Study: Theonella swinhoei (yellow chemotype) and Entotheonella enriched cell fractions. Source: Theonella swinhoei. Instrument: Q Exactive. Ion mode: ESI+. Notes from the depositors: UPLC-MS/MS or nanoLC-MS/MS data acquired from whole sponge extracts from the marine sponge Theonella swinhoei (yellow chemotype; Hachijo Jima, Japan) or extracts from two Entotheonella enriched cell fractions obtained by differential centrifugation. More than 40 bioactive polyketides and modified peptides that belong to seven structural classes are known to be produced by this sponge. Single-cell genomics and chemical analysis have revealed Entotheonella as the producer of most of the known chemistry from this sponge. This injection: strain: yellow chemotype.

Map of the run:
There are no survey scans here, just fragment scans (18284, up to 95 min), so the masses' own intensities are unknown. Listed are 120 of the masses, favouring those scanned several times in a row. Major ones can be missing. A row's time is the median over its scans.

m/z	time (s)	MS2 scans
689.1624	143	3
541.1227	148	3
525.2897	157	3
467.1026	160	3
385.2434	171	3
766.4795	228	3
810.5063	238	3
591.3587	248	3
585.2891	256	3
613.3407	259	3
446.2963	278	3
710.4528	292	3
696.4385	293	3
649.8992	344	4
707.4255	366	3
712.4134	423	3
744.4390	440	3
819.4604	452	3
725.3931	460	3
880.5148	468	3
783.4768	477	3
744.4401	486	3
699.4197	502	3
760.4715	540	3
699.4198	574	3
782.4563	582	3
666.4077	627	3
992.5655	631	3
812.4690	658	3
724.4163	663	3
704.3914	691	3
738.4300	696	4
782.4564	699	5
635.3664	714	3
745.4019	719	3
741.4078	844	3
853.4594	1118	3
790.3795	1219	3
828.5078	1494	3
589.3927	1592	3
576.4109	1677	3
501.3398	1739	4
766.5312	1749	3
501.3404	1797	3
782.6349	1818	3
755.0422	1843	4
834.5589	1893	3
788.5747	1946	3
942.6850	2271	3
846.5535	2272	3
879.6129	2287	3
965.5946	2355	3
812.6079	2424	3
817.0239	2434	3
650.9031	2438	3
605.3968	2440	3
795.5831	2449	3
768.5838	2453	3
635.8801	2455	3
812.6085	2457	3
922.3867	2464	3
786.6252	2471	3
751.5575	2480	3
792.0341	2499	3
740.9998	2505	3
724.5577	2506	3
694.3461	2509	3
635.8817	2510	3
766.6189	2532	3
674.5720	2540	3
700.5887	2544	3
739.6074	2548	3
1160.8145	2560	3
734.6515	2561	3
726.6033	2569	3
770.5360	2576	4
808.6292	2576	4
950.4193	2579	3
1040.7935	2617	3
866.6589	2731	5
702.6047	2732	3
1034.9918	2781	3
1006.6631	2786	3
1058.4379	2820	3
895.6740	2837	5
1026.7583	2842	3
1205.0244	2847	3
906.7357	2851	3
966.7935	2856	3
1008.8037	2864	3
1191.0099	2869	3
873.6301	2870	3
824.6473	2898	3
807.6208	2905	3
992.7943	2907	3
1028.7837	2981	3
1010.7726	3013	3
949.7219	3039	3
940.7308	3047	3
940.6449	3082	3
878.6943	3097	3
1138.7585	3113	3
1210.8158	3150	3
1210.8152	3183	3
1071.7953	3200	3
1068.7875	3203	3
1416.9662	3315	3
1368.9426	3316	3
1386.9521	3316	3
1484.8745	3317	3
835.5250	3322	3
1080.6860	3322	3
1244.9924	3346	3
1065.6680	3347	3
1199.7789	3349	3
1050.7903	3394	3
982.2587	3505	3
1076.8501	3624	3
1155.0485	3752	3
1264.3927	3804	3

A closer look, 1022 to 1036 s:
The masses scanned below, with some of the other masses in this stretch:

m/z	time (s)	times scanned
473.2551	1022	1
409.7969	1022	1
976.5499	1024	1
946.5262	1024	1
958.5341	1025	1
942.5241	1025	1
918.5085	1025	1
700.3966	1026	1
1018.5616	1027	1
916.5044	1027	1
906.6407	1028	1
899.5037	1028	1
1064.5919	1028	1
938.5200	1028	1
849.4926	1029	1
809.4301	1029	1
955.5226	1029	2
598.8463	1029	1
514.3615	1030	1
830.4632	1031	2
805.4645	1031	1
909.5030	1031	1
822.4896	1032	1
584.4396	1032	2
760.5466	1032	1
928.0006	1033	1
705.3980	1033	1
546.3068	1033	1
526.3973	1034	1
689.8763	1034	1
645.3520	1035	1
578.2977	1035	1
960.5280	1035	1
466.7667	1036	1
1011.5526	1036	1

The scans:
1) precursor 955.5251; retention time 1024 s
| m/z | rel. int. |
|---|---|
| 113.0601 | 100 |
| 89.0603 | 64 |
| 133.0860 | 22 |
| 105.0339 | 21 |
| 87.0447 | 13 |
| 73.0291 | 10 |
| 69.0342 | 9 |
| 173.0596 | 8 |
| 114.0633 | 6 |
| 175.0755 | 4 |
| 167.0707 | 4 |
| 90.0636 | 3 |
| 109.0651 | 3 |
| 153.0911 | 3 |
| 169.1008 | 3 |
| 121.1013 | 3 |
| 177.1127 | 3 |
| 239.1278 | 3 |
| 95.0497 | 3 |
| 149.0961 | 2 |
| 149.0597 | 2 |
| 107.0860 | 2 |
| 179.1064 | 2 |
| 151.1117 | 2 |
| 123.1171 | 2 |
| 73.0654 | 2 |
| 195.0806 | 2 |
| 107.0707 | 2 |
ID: Tentatively COC1CCC(OC2C(C)C(C3CCC(C4CCC(C5(C)OC6(OC(CC7OC(O)(C(O)C(=O)O)C(C)C(O)C7(C)OC)CC(OC)C6C)C(C)C5OC)O4)O3)OC(C)(O)C2C)OC1C or a related isomer (C47H80O18, [M+Na]+). The call may need more than this one scan. Confidence 0.53.
Chance of each structure for C47H80O18 [M+Na]+:
COC1CCC(OC2C(C)C(C3CCC(C4CCC(C5(C)OC6(OC(CC7OC(O)(C(O)C(=O)O)C(C)C(O)C7(C)OC)CC(OC)C6C)C(C)C5OC)O4)O3)OC(C)(O)C2C)OC1C: 28%
COC1CCC(OC2C(C)C(C3CCC(C4CCC(C5(C)OC6(OC(CC7OC(O)(C(O)C(=O)O)C(C)C(OC)C7(C)O)CC(OC)C6C)C(C)C5OC)O4)O3)OC(C)(O)C2C)OC1C: 14%
other: 58%
Annotated peaks:
113.0601 C6H9O2+
105.0339 C7H5O+
89.0603 C4H9O2+
87.0447 C4H7O2+
73.0291 C3H5O2+
69.0342 C4H5O+

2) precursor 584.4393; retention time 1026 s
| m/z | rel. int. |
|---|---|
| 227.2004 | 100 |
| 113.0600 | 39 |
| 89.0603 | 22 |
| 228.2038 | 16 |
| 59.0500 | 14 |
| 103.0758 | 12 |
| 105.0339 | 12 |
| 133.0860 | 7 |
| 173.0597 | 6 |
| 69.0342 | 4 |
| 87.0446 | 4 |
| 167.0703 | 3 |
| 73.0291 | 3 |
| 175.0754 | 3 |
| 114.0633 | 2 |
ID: Tentatively CCCCCCCCCCCC(=O)OCCOCCOCCOCCOCCOCCOCCOCCOC or a related isomer (C29H58O10, [M+NH4]+). Confidence 0.51.
Chance of each structure for C29H58O10 [M+NH4]+:
CCCCCCCCCCCC(=O)OCCOCCOCCOCCOCCOCCOCCOCCOC: 41%
other: 59%
Annotated peaks:
227.2004 C14H27O2+
113.0600 C6H9O2+
105.0339 C7H5O+
103.0758 C5H11O2+
89.0603 C4H9O2+
69.0342 C4H5O+
59.0500 C3H7O+

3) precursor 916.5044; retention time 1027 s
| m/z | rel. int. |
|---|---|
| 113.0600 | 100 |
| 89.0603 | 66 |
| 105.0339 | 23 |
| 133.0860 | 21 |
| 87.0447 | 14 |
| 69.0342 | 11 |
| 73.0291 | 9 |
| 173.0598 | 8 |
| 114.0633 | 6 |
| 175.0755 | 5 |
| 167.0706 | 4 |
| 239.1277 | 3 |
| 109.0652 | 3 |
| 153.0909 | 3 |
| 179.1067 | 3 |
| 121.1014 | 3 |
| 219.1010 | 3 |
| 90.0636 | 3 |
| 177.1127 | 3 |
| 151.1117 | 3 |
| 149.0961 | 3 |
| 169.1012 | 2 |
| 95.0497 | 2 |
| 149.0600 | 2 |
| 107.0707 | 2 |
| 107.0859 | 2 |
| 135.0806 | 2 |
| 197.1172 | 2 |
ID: By mass alone: 89.0603 C4H9O2+, 87.0447 C4H7O2+, 73.0291 C3H5O2+.

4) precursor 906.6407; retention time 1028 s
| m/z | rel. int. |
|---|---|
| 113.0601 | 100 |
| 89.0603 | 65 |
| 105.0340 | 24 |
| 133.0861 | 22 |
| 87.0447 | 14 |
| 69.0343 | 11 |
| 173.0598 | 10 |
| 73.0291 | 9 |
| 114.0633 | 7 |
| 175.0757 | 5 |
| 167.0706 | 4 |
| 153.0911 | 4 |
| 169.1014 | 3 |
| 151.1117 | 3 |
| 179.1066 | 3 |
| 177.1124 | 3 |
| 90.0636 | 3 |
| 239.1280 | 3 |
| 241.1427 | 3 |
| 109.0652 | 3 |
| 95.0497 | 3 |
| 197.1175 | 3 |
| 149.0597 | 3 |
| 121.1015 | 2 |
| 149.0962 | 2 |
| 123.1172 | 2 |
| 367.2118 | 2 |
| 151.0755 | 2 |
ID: By mass alone: 89.0603 C4H9O2+, 87.0447 C4H7O2+, 73.0291 C3H5O2+.

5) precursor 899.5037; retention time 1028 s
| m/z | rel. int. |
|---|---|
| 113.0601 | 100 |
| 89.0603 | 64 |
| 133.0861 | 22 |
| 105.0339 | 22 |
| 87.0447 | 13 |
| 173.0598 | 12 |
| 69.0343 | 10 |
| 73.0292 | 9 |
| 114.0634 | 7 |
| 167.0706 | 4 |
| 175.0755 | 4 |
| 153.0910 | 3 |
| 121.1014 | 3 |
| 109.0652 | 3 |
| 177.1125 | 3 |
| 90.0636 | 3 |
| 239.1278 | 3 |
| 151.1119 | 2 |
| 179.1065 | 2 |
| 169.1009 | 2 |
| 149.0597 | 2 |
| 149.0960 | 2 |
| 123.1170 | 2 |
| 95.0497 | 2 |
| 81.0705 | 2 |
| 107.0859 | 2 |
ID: By mass alone: 89.0603 C4H9O2+, 87.0447 C4H7O2+, 73.0292 C3H5O2+.

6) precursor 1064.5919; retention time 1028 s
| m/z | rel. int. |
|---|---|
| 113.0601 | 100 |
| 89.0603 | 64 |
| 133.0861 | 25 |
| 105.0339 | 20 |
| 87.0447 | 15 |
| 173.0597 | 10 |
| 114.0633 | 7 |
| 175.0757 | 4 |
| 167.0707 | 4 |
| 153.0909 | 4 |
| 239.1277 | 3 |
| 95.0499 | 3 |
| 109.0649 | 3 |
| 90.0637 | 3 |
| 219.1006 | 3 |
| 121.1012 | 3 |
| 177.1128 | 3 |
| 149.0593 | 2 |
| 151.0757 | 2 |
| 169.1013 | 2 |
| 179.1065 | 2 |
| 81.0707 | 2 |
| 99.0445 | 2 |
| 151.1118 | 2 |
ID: By mass alone: 89.0603 C4H9O2+, 87.0447 C4H7O2+.

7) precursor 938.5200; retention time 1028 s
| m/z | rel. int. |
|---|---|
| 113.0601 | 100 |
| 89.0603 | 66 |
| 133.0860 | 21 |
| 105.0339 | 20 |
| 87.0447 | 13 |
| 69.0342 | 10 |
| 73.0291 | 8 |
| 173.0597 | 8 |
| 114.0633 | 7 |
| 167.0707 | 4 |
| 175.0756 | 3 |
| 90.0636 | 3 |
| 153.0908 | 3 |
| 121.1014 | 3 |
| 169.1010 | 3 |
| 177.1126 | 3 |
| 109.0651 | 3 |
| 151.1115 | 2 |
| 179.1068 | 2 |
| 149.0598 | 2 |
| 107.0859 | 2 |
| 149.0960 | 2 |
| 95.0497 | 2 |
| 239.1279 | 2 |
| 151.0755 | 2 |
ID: Ion formula probably C48H76NO17+. Confidence 0.53.
Annotated peaks:
113.0601 C6H9O2+
105.0339 C7H5O+
89.0603 C4H9O2+
87.0447 C4H7O2+
73.0291 C3H5O2+
69.0342 C4H5O+

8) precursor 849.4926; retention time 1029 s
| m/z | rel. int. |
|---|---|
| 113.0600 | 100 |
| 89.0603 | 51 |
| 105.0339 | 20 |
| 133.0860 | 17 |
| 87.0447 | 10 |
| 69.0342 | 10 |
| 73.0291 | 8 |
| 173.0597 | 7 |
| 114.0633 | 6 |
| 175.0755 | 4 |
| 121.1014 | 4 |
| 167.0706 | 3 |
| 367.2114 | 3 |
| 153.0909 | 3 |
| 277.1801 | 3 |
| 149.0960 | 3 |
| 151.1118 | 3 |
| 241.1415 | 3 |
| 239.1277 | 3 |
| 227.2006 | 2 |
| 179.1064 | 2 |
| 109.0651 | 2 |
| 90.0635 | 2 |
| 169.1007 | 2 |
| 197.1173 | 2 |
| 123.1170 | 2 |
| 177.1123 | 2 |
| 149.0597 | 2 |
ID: By mass alone: 89.0603 C4H9O2+, 87.0447 C4H7O2+, 73.0291 C3H5O2+.

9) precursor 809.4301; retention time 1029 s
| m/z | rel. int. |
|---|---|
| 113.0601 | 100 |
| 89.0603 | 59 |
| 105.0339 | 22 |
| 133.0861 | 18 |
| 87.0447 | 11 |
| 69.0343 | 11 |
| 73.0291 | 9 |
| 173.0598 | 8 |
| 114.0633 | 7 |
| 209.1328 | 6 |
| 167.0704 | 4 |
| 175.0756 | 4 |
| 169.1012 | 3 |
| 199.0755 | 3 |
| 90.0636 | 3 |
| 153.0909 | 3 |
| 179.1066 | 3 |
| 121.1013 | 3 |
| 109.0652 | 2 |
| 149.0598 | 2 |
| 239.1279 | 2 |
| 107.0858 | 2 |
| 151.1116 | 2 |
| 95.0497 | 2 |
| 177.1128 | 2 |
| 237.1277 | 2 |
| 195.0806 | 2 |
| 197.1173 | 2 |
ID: By mass alone: 89.0603 C4H9O2+, 87.0447 C4H7O2+, 73.0291 C3H5O2+.

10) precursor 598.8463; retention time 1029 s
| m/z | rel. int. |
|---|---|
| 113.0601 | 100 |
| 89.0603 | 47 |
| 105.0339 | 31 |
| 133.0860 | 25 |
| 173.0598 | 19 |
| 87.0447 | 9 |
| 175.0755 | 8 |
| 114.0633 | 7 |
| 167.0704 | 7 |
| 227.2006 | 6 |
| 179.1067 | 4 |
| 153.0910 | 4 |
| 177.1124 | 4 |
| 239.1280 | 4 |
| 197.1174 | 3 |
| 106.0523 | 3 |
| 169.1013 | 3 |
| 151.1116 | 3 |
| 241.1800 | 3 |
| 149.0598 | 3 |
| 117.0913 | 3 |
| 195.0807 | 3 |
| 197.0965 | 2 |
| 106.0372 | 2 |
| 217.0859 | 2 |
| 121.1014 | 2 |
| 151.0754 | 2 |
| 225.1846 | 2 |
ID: By mass alone: 89.0603 C4H9O2+, 87.0447 C4H7O2+.

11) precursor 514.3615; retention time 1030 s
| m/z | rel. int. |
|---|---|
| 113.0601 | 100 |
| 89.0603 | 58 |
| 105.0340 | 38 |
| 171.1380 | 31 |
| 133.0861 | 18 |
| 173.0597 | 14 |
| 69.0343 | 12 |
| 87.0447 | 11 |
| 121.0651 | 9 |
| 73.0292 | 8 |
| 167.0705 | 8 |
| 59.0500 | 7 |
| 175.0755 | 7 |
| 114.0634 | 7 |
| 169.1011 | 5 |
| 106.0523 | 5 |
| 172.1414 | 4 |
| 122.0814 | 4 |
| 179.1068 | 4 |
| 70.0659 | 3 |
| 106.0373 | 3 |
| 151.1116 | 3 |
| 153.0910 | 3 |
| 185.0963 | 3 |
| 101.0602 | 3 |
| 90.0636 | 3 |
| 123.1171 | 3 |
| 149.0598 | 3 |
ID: Ion formula probably C24H52NO10+. Confidence 0.61.
Chance of each structure for C24H48O10 [M+NH4]+:
CCCCC(CC)C(=O)OCCOCCOCCOCCOCCOCCOCCOCCO: 10%
CCCCCCCC(=O)OCCOCCOCCOCCOCCOCCOCCOCCO: 8%
other: 82%
Annotated peaks:
175.0755 C11H11O2+
171.1380 C10H19O2+
169.1011 C13H13+
167.0705 C9H11O3+
121.0651 C8H9O+
113.0601 C6H9O2+
105.0340 C7H5O+
89.0603 C4H9O2+
87.0447 C4H7O2+
73.0292 C3H5O2+
69.0343 C4H5O+
59.0500 C3H7O+

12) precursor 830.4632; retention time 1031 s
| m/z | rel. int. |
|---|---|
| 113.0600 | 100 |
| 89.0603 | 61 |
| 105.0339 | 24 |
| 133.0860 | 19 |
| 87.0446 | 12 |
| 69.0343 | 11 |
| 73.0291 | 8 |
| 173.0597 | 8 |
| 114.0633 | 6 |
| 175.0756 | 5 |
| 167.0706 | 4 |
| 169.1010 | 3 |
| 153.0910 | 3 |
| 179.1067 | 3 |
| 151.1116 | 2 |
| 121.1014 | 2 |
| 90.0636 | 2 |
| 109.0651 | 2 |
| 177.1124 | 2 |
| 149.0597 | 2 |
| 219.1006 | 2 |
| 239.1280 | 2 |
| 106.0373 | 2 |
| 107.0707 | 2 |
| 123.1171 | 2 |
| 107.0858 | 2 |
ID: By mass alone: 89.0603 C4H9O2+, 87.0446 C4H7O2+, 73.0291 C3H5O2+.

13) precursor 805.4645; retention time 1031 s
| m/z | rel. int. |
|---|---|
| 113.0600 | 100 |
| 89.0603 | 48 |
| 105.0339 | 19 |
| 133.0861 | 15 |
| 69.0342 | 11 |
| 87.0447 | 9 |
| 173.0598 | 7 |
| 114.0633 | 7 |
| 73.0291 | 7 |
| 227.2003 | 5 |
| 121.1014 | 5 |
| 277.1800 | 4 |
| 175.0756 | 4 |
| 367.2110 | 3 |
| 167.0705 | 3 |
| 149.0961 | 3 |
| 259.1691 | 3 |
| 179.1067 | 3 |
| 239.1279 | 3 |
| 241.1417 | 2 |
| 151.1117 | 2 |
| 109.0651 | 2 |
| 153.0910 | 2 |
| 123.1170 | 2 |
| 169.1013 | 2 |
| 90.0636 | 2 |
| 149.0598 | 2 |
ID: By mass alone: 89.0603 C4H9O2+, 87.0447 C4H7O2+, 73.0291 C3H5O2+.

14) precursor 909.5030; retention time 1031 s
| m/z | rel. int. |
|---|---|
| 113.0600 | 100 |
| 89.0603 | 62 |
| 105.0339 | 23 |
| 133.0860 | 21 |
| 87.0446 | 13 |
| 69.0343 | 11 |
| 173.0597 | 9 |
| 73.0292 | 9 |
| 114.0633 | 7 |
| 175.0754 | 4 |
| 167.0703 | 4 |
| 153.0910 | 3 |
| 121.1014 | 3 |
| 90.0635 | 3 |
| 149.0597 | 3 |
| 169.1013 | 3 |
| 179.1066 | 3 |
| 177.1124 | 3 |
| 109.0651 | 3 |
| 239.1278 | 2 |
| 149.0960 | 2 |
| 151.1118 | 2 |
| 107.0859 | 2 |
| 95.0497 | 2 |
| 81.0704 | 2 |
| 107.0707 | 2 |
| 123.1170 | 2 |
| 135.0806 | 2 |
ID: By mass alone: 89.0603 C4H9O2+, 87.0446 C4H7O2+, 73.0292 C3H5O2+.

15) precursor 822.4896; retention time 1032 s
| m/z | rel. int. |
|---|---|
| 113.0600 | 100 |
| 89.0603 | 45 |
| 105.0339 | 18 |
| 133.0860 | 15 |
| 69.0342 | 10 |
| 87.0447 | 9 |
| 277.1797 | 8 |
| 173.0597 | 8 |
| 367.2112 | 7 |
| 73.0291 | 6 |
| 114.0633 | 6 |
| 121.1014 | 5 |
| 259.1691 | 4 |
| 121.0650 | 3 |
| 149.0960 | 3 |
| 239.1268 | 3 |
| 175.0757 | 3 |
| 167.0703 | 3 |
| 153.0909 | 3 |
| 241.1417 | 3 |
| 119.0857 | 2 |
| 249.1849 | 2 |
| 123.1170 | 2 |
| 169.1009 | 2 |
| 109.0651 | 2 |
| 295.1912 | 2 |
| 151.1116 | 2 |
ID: By mass alone: 89.0603 C4H9O2+, 87.0447 C4H7O2+, 73.0291 C3H5O2+.

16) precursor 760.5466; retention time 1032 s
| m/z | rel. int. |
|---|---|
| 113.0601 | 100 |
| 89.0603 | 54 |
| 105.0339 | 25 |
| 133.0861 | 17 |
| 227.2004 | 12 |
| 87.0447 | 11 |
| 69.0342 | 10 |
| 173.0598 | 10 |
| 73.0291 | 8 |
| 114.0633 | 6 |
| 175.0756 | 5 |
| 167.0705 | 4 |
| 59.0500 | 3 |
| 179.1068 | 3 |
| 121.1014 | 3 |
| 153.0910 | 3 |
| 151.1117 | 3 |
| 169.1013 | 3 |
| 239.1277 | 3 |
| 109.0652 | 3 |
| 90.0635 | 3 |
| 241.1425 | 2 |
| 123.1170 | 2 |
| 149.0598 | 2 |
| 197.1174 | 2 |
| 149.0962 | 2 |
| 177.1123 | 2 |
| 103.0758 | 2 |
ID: Likely formula C37H74O14 ([M+NH4]+, ion C37H78NO14+). Confidence 0.82.
Chance of each structure for C37H74O14 [M+NH4]+:
CCCCCCCCCCCC(=O)OCCOCCOCCOCCOCCOCCOCCOCCOCCOCCOCCOCCOC: 47%
other: 53%
Annotated peaks:
227.2004 C14H27O2+
175.0756 C11H11O2+
167.0705 C9H11O3+
113.0601 C6H9O2+
105.0339 C7H5O+
89.0603 C4H9O2+
87.0447 C4H7O2+
73.0291 C3H5O2+
69.0342 C4H5O+

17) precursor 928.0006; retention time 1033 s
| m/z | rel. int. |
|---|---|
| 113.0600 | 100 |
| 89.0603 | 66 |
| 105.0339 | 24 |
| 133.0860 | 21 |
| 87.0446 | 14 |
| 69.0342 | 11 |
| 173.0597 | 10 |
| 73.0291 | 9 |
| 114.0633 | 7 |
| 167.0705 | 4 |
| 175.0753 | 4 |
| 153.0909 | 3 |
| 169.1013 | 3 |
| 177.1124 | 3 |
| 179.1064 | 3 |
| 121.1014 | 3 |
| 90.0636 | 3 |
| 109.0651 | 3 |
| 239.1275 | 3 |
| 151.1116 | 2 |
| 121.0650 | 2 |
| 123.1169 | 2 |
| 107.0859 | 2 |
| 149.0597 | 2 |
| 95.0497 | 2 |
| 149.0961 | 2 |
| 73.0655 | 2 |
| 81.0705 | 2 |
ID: By mass alone: 89.0603 C4H9O2+, 87.0446 C4H7O2+, 73.0291 C3H5O2+.

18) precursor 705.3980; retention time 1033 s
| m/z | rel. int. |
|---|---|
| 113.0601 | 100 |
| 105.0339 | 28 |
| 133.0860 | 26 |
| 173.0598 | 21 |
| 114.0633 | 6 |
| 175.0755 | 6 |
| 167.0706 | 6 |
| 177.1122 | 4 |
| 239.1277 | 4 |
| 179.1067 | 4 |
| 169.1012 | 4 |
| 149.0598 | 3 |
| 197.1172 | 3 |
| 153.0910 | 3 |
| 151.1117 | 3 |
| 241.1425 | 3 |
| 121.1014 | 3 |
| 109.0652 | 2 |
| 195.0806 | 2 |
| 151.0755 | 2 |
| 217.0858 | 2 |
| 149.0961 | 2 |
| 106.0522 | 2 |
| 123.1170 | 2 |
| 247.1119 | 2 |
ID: Candidate ion formulas, none certain: C42H57O9+, score 0.18.

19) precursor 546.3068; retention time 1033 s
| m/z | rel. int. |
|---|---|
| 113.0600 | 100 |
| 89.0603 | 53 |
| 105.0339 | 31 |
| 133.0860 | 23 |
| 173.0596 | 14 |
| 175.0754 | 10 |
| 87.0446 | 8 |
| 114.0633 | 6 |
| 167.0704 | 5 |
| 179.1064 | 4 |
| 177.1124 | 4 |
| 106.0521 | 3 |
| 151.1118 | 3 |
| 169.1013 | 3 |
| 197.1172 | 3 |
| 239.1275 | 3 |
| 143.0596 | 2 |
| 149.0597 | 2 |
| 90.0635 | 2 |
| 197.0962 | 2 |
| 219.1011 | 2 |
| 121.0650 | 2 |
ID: Candidate ion formulas, none certain: C27H48NO8S+, score 0.21; C30H44NO8+, score 0.13. By mass alone: 89.0603 C4H9O2+, 87.0446 C4H7O2+.

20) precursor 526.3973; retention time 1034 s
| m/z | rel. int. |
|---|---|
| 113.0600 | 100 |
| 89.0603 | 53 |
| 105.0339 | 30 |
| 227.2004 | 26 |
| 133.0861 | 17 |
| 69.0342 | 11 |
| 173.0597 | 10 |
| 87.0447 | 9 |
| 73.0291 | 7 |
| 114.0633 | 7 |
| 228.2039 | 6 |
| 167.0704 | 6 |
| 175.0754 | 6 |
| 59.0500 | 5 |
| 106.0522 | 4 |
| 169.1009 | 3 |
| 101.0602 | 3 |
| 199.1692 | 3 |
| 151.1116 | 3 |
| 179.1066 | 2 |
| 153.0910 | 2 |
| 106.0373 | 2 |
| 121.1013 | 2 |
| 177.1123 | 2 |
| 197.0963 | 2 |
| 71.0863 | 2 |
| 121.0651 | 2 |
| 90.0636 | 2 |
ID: Likely formula C26H52O9 ([M+NH4]+, ion C26H56NO9+). Confidence 0.79.
Chance of each structure for C26H52O9 [M+NH4]+:
CCCCCCCCCCCC(=O)OCCOCCOCCOCCOCCOCCOCCO: 12%
other: 88%
Annotated peaks:
227.2004 C14H27O2+
175.0754 C11H11O2+
167.0704 C9H11O3+
113.0600 C6H9O2+
105.0339 C7H5O+
89.0603 C4H9O2+
87.0447 C4H7O2+
73.0291 C3H5O2+
69.0342 C4H5O+
59.0500 C3H7O+

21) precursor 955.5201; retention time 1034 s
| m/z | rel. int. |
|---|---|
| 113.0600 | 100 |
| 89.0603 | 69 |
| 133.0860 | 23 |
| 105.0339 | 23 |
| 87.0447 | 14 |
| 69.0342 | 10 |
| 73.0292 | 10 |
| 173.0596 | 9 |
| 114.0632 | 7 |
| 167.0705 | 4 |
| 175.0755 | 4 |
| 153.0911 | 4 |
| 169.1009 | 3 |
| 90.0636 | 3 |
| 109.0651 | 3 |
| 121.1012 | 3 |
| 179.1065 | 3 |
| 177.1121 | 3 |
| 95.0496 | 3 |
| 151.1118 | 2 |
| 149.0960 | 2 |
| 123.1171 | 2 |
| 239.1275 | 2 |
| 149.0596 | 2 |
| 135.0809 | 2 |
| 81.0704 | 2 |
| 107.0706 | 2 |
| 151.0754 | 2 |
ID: By mass alone: 89.0603 C4H9O2+, 87.0447 C4H7O2+, 73.0292 C3H5O2+.

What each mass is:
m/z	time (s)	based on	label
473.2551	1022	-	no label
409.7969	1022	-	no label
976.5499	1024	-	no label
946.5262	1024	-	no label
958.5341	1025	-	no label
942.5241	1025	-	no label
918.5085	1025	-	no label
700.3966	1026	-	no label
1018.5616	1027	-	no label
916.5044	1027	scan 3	no label
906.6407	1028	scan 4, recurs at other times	no label (perhaps background, or a peak's tail)
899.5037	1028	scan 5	no label
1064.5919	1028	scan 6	no label
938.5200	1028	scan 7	tentatively C48H76NO17+
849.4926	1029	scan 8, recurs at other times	no label (perhaps background, or a peak's tail)
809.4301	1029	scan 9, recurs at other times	no label (perhaps background, or a peak's tail)
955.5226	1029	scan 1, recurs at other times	tentatively COC1CCC(OC2C(C)C(C3CCC(C4CCC(C5(C)OC6(OC(CC7OC(O)(C(O)C(=O)O)C(C)C(O)C7(C)OC)CC(OC)C6C)C(C)C5OC)O4)O3)OC(C)(O)C2C)OC1C or an isomer, C47H80O18 [M+Na]+ (perhaps background, or a peak's tail)
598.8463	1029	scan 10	no label
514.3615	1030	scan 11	tentatively C24H52NO10+
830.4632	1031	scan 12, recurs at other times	no label (perhaps background, or a peak's tail)
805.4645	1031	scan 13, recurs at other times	no label (perhaps background, or a peak's tail)
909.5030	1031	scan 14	no label
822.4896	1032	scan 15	no label
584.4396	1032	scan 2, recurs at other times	tentatively CCCCCCCCCCCC(=O)OCCOCCOCCOCCOCCOCCOCCOCCOC or an isomer, C29H58O10 [M+NH4]+, usually a lab contaminant (perhaps background, or a peak's tail)
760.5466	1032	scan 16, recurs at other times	probably C37H74O14 [M+NH4]+ (perhaps background, or a peak's tail)
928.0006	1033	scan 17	no label
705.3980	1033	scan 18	no label
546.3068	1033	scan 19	no label
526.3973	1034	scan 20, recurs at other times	probably C26H52O9 [M+NH4]+ (perhaps background, or a peak's tail)
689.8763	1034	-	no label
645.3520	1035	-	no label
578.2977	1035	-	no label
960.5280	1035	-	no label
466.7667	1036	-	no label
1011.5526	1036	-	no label